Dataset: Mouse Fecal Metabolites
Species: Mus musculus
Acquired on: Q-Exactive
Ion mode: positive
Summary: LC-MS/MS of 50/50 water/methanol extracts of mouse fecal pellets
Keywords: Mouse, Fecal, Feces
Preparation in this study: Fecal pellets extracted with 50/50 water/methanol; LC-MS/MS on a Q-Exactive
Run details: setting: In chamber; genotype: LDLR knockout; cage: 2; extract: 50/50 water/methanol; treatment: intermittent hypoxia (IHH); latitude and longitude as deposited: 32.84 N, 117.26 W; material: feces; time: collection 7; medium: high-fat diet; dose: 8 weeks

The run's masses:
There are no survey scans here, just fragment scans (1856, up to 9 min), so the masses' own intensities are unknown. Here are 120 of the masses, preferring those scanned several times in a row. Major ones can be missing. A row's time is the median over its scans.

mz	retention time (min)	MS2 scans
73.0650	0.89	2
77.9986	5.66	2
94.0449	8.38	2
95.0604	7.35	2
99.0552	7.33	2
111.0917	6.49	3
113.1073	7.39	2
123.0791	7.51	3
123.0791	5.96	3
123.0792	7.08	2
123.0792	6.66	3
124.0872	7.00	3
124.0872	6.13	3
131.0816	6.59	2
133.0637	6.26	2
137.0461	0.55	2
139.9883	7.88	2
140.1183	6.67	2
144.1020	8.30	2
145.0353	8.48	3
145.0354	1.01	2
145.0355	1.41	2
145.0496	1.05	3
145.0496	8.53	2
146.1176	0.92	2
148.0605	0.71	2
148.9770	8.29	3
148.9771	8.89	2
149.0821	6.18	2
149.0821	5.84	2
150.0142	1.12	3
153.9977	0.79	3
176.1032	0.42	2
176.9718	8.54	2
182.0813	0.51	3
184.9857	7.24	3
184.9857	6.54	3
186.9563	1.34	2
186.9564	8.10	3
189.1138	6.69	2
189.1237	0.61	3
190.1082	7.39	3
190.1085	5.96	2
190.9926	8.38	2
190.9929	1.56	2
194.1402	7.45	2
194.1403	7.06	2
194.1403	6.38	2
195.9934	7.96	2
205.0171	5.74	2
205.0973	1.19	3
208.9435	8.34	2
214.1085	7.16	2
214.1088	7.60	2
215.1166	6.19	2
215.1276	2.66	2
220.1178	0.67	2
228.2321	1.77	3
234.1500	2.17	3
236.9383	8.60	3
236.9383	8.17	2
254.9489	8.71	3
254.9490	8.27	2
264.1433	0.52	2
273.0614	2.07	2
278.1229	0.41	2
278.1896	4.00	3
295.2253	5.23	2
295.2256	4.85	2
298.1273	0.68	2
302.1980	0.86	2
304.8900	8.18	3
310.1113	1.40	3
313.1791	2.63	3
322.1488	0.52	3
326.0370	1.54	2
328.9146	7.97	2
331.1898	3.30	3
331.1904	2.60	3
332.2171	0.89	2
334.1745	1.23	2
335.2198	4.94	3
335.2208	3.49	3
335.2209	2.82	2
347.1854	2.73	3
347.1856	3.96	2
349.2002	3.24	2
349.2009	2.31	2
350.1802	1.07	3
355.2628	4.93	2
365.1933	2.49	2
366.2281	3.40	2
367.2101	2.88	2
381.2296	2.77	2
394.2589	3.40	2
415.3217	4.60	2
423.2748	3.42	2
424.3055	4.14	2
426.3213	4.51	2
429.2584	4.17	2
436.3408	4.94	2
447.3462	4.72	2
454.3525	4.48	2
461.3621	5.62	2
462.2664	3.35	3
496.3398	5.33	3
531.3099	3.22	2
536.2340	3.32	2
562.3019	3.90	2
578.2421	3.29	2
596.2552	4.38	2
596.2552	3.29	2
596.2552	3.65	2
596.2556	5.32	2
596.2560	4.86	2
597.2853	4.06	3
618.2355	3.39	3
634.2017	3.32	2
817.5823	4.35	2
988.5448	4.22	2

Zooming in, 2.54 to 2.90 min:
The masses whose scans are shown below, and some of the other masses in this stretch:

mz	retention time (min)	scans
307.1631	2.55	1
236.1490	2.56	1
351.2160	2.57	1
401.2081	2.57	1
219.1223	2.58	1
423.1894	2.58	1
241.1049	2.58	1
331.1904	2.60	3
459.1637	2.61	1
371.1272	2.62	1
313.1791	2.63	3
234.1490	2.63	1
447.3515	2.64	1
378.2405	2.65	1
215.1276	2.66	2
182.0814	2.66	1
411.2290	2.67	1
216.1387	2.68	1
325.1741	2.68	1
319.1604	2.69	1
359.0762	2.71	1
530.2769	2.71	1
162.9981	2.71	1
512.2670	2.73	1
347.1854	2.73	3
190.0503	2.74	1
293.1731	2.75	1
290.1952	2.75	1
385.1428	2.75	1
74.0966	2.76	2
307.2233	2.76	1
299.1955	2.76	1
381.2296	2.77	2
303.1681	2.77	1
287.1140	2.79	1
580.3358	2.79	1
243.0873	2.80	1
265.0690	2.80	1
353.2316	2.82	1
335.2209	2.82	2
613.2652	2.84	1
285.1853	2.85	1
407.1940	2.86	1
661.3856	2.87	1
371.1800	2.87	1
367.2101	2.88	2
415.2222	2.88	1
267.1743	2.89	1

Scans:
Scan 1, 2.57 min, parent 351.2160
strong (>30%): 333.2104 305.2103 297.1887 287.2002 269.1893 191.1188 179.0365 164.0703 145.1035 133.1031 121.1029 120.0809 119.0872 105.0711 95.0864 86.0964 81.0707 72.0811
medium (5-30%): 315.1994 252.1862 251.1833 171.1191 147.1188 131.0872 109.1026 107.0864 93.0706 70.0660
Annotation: Neutral losses: CH2O2 to 305.2103, CH2O2 + H2O to 287.2002. Fragments with one fitting formula: 120.0809 C8H10N+, 95.0864 C7H11+, 86.0964 C5H12N+, 81.0707 C6H9+, 72.0811 C4H10N+. No formula scored well. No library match.

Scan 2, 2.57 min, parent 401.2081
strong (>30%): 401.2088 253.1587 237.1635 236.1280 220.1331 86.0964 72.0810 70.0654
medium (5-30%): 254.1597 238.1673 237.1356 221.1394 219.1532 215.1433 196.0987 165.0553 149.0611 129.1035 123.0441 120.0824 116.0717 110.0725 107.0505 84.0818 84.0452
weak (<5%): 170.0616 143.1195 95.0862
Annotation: Ion C22H29N2O5+, likely [M+H]+ of C22H28N2O5; structure open.
Possible structures for C22H28N2O5 [M+H]+ (probability): 22% O=C(CCc1ccc(O)cc1)NCCCCNC(=O)CCc1ccc(O)c(O)c1 (in silico) | 78% none of these

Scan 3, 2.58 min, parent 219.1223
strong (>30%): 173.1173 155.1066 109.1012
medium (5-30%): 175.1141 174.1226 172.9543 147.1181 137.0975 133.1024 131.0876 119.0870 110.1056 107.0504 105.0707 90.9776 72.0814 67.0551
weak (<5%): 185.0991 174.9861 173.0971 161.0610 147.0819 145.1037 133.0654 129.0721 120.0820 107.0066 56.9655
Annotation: Neutral losses: CH2O2 to 173.1173, CH2O2 + H2O to 155.1066. [M+H]+ of C10H18O5; best candidate, uncertain: 2-Hydroxydecanedioic acid, O=C(O)CCCCCCCC(O)C(=O)O. This scan alone may not settle the call.
Possible structures for C10H18O5 [M+H]+ (probability): 51% 2-Hydroxydecanedioic acid, O=C(O)CCCCCCCC(O)C(=O)O | 49% none of these

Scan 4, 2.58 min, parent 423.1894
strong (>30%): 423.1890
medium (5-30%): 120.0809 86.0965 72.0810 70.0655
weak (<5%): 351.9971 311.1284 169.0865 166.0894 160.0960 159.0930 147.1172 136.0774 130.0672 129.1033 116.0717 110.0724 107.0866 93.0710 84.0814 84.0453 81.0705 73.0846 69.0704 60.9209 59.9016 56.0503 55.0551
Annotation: Elutes with scan 2, and together they fit one molecule, C22H28N2O5, as [M+H]+ there and [M+Na]+ here. That would make the ion C22H28N2NaO5+.

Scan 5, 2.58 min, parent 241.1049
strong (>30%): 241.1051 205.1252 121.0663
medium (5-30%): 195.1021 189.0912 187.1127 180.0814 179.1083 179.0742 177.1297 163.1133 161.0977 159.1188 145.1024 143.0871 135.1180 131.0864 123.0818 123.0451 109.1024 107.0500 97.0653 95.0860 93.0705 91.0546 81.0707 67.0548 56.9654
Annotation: Elutes with scan 3, and together they fit one molecule, C10H18O5, as [M+H]+ there and [M+Na]+ here. The ion is then C10H18NaO5+.

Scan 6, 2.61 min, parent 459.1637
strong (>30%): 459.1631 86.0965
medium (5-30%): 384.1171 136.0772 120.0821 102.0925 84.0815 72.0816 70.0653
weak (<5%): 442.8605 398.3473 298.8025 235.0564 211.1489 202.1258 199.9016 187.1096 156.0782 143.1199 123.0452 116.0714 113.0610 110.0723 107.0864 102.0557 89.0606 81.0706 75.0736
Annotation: Fragments with one fitting formula: 116.0714 C5H10NO2+, 86.0965 C5H12N+, 84.0815 C5H10N+, 72.0816 C4H10N+, 70.0653 C4H8N+. No formula scored well. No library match.

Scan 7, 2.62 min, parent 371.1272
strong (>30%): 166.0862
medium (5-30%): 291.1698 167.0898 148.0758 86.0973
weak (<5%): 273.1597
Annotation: Fragments with one fitting formula: 86.0973 C5H12N+. Formula candidates: C16H23N2O6S+, score 0.33. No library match.

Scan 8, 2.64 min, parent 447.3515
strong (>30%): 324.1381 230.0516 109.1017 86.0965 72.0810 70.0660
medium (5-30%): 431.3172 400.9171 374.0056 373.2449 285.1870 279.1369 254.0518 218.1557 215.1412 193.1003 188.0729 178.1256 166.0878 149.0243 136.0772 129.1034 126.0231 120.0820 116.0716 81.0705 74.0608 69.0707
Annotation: Fragments with one fitting formula: 109.1017 C8H13+, 86.0965 C5H12N+, 72.0810 C4H10N+, 70.0660 C4H8N+, 69.0707 C5H9+. No formula scored well. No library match.

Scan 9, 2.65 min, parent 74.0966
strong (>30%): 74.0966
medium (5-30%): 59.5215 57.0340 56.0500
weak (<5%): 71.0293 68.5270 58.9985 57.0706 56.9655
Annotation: Best ion formula, uncertain: C4H12N+.

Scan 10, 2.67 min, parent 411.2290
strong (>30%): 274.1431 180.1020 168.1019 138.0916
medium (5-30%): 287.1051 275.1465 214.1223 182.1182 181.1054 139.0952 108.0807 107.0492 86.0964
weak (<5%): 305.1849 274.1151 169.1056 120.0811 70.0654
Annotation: Ion C24H31N2O4+, likely [M+H]+ of C24H30N2O4; structure open.

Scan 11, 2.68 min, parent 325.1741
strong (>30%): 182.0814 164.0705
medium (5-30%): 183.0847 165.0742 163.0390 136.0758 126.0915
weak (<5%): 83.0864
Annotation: Best ion formula, uncertain: C16H25N2O5+. The call may need more than this one scan.

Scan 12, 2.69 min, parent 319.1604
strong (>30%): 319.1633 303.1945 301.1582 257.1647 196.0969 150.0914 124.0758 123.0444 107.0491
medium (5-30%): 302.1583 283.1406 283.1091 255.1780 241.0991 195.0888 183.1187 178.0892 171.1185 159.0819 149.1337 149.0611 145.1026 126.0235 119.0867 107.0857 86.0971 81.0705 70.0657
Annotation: Neutral losses: 2 H2O to 283.1406. Fragments with one fitting formula: 107.0857 C8H11+, 86.0971 C5H12N+, 81.0705 C6H9+, 70.0657 C4H8N+. No formula scored well. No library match.

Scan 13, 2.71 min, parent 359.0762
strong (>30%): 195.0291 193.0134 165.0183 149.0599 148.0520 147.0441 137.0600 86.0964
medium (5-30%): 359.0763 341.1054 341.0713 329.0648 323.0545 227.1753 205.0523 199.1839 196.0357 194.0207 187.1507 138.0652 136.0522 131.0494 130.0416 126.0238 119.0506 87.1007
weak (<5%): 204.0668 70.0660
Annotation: Neutral losses: 2 H2O to 323.0545. Fragments with one fitting formula: 86.0964 C5H12N+. No formula scored well. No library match.

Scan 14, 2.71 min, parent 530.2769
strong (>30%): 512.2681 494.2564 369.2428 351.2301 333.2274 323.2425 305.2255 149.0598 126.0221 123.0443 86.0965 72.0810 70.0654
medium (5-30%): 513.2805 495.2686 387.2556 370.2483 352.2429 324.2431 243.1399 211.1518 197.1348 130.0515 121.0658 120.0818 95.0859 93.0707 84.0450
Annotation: Neutral losses: H2O to 512.2681, 2 H2O to 494.2564. Ion C26H44NO8S+, likely [M+H]+ of C26H43NO8S; structure open. Class: Steroids and steroid derivatives.
Possible structures for C26H43NO8S [M+H]+ (probability): 16% CC(C=CC(=O)NCCS(=O)(=O)O)C1CCC2C3C(O)C(O)C4CC(O)CCC4(C)C3CC(O)C12C | 5% CC(CCC(=O)NCCS(=O)(=O)O)C1CCC2C3C(O)CC4CC(O)CCC4(C)C3C(O)C(=O)C12C (in silico) | 79% none of these

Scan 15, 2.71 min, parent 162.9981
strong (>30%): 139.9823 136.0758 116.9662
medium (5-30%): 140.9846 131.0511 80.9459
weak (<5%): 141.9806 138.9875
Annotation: Likely inorganic or metal-containing ion.

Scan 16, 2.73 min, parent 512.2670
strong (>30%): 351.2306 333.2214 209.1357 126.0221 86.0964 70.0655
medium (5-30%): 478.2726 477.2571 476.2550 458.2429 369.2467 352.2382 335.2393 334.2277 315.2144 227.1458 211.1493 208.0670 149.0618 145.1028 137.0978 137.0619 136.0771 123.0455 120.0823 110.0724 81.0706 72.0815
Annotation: Elutes with scan 14, and the two masses fit one molecule, C26H43NO8S, as [M+H]+ there and [M+H-H2O]+ here. So this ion is probably C26H42NO7S+.
Possible structures for C26H41NO7S [M+H]+ (probability): 10% CC(CCC(=O)NCCS(=O)(=O)O)C1CCC2C3C(O)CC4=CC(=O)CCC4(C)C3CC(O)C12C (in silico) | 90% none of these

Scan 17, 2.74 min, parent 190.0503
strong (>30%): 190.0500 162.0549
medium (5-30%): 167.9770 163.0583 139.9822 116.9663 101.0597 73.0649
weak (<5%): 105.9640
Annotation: Neutral losses: CO to 162.0549. Ion C10H8NO3+, likely [M+H]+ of C10H7NO3; structure open. This scan alone may not settle the call.
Possible structures for C10H7NO3 [M+H]+ (probability): 44% Kynurenic acid, O=C(O)c1cc(=O)c2ccccc2[nH]1 | 10% 8-hydroxy-2-quinolinecarboxylic acid, O=C(O)c1ccc2cccc(O)c2n1 | 3% 7-hydroxyquinoline-2-carboxylic acid, O=C(O)c1ccc2ccc(O)cc2n1 | 43% none of these

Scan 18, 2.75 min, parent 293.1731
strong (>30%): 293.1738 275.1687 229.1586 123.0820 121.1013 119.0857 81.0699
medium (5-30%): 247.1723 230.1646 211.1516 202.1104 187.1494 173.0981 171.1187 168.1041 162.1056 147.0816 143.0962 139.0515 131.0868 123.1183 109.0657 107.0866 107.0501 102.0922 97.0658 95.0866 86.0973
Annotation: Neutral losses: CH2O2 + H2O to 229.1586, C3H9NO2 to 202.1104. Fragments with one fitting formula: 121.1013 C9H13+, 119.0857 C9H11+, 97.0658 C6H9O+, 86.0973 C5H12N+, 81.0699 C6H9+. No formula scored well. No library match.

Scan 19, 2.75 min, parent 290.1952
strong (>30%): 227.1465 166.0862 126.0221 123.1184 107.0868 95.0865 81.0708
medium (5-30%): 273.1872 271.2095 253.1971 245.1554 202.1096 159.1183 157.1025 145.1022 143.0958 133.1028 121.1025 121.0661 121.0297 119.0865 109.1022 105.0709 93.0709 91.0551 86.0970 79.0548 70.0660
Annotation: Best ion formula, uncertain: C14H28NO5+. This scan alone may not settle the call.

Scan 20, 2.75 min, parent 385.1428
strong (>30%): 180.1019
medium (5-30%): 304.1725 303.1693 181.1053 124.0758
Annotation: Formula candidates: C17H25N2O6S+, score 0.33. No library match.

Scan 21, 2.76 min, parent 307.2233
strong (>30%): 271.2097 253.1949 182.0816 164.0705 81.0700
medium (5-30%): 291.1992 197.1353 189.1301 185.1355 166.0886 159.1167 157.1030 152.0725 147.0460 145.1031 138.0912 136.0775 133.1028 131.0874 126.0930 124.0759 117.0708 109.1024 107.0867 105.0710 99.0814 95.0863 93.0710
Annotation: Fragments with one fitting formula: 99.0814 C6H11O+, 95.0863 C7H11+, 81.0700 C6H9+. No formula scored well. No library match.

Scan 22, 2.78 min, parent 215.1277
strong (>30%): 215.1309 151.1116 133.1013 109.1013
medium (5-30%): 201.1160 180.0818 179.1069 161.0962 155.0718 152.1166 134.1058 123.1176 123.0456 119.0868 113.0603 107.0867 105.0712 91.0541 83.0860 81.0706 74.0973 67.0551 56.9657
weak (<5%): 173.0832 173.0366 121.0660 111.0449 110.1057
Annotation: Neutral losses: 2 H2O to 179.1069, 3 H2O to 161.0962, CH2O2 + H2O to 151.1116. Tentatively the lipid FA 11:2;O2 (C11H18O4, [M+H]+).

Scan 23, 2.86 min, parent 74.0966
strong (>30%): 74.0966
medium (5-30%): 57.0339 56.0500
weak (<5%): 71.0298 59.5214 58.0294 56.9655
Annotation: Best ion formula, uncertain: C4H12N+. This scan alone may not settle the call.

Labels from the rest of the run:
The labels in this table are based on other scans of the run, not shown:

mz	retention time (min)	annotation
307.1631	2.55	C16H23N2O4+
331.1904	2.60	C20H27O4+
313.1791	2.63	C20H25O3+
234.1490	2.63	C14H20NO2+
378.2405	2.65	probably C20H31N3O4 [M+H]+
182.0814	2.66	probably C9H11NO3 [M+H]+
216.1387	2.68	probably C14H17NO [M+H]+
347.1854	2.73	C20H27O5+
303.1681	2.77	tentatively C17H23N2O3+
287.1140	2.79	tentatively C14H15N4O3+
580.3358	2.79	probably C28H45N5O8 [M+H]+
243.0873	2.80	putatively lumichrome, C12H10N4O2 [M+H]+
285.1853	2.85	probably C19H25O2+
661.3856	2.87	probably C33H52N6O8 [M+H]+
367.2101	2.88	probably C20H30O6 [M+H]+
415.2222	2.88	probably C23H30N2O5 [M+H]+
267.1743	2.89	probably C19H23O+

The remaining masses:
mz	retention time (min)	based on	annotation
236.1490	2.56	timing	probably [M+NH4]+ of the molecule that gives 219.1223 (tentatively 2-Hydroxydecanedioic acid)
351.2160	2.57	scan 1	unassigned
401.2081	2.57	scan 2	probably C22H28N2O5 [M+H]+
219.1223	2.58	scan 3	tentatively 2-Hydroxydecanedioic acid, C10H18O5 [M+H]+
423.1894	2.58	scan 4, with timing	probably [M+Na]+ of the molecule that gives 401.2081 (C22H28N2O5)
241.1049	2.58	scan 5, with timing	probably [M+Na]+ of the molecule that gives 219.1223 (tentatively 2-Hydroxydecanedioic acid)
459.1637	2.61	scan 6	unassigned
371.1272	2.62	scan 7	unassigned
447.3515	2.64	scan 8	unassigned
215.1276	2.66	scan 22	tentatively FA 11:2;O2, C11H18O4 [M+H]+
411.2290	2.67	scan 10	probably C24H30N2O4 [M+H]+
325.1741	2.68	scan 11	tentatively C16H25N2O5+
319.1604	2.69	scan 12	unassigned
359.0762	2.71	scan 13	unassigned
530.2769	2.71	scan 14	probably C26H43NO8S [M+H]+
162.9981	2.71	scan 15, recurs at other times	probably an inorganic or metal-containing ion (perhaps background, or a peak's tail)
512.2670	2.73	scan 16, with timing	probably [M+H-H2O]+ of the molecule that gives 530.2769 (C26H43NO8S)
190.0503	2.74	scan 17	probably C10H7NO3 [M+H]+
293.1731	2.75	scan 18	unassigned
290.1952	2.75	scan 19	tentatively C14H28NO5+
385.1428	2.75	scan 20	unassigned
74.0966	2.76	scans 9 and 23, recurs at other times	tentatively C4H12N+ (perhaps background, or a peak's tail)
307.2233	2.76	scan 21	unassigned
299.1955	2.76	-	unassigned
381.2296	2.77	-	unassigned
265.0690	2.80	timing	probably [M+Na]+ of the molecule that gives 243.0873 (putatively lumichrome)
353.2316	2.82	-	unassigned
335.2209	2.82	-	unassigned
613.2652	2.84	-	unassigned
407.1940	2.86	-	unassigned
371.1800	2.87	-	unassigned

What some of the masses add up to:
- At 2.57 min, 2 masses probably come from one molecule, C22H28N2O5: 401.2081 [M+H]+ and 423.1894 [M+Na]+.
- At 2.58 min, 3 masses probably come from one molecule, tentatively 2-Hydroxydecanedioic acid (C10H18O5): 219.1223 [M+H]+, 241.1049 [M+Na]+ and 236.1490 [M+NH4]+.
- At 2.71 min, 2 masses probably come from one molecule, C26H43NO8S: 530.2769 [M+H]+ and 512.2670 [M+H-H2O]+.
- At 2.80 min, 2 masses probably come from one molecule, putatively lumichrome (C12H10N4O2): 243.0873 [M+H]+ and 265.0690 [M+Na]+.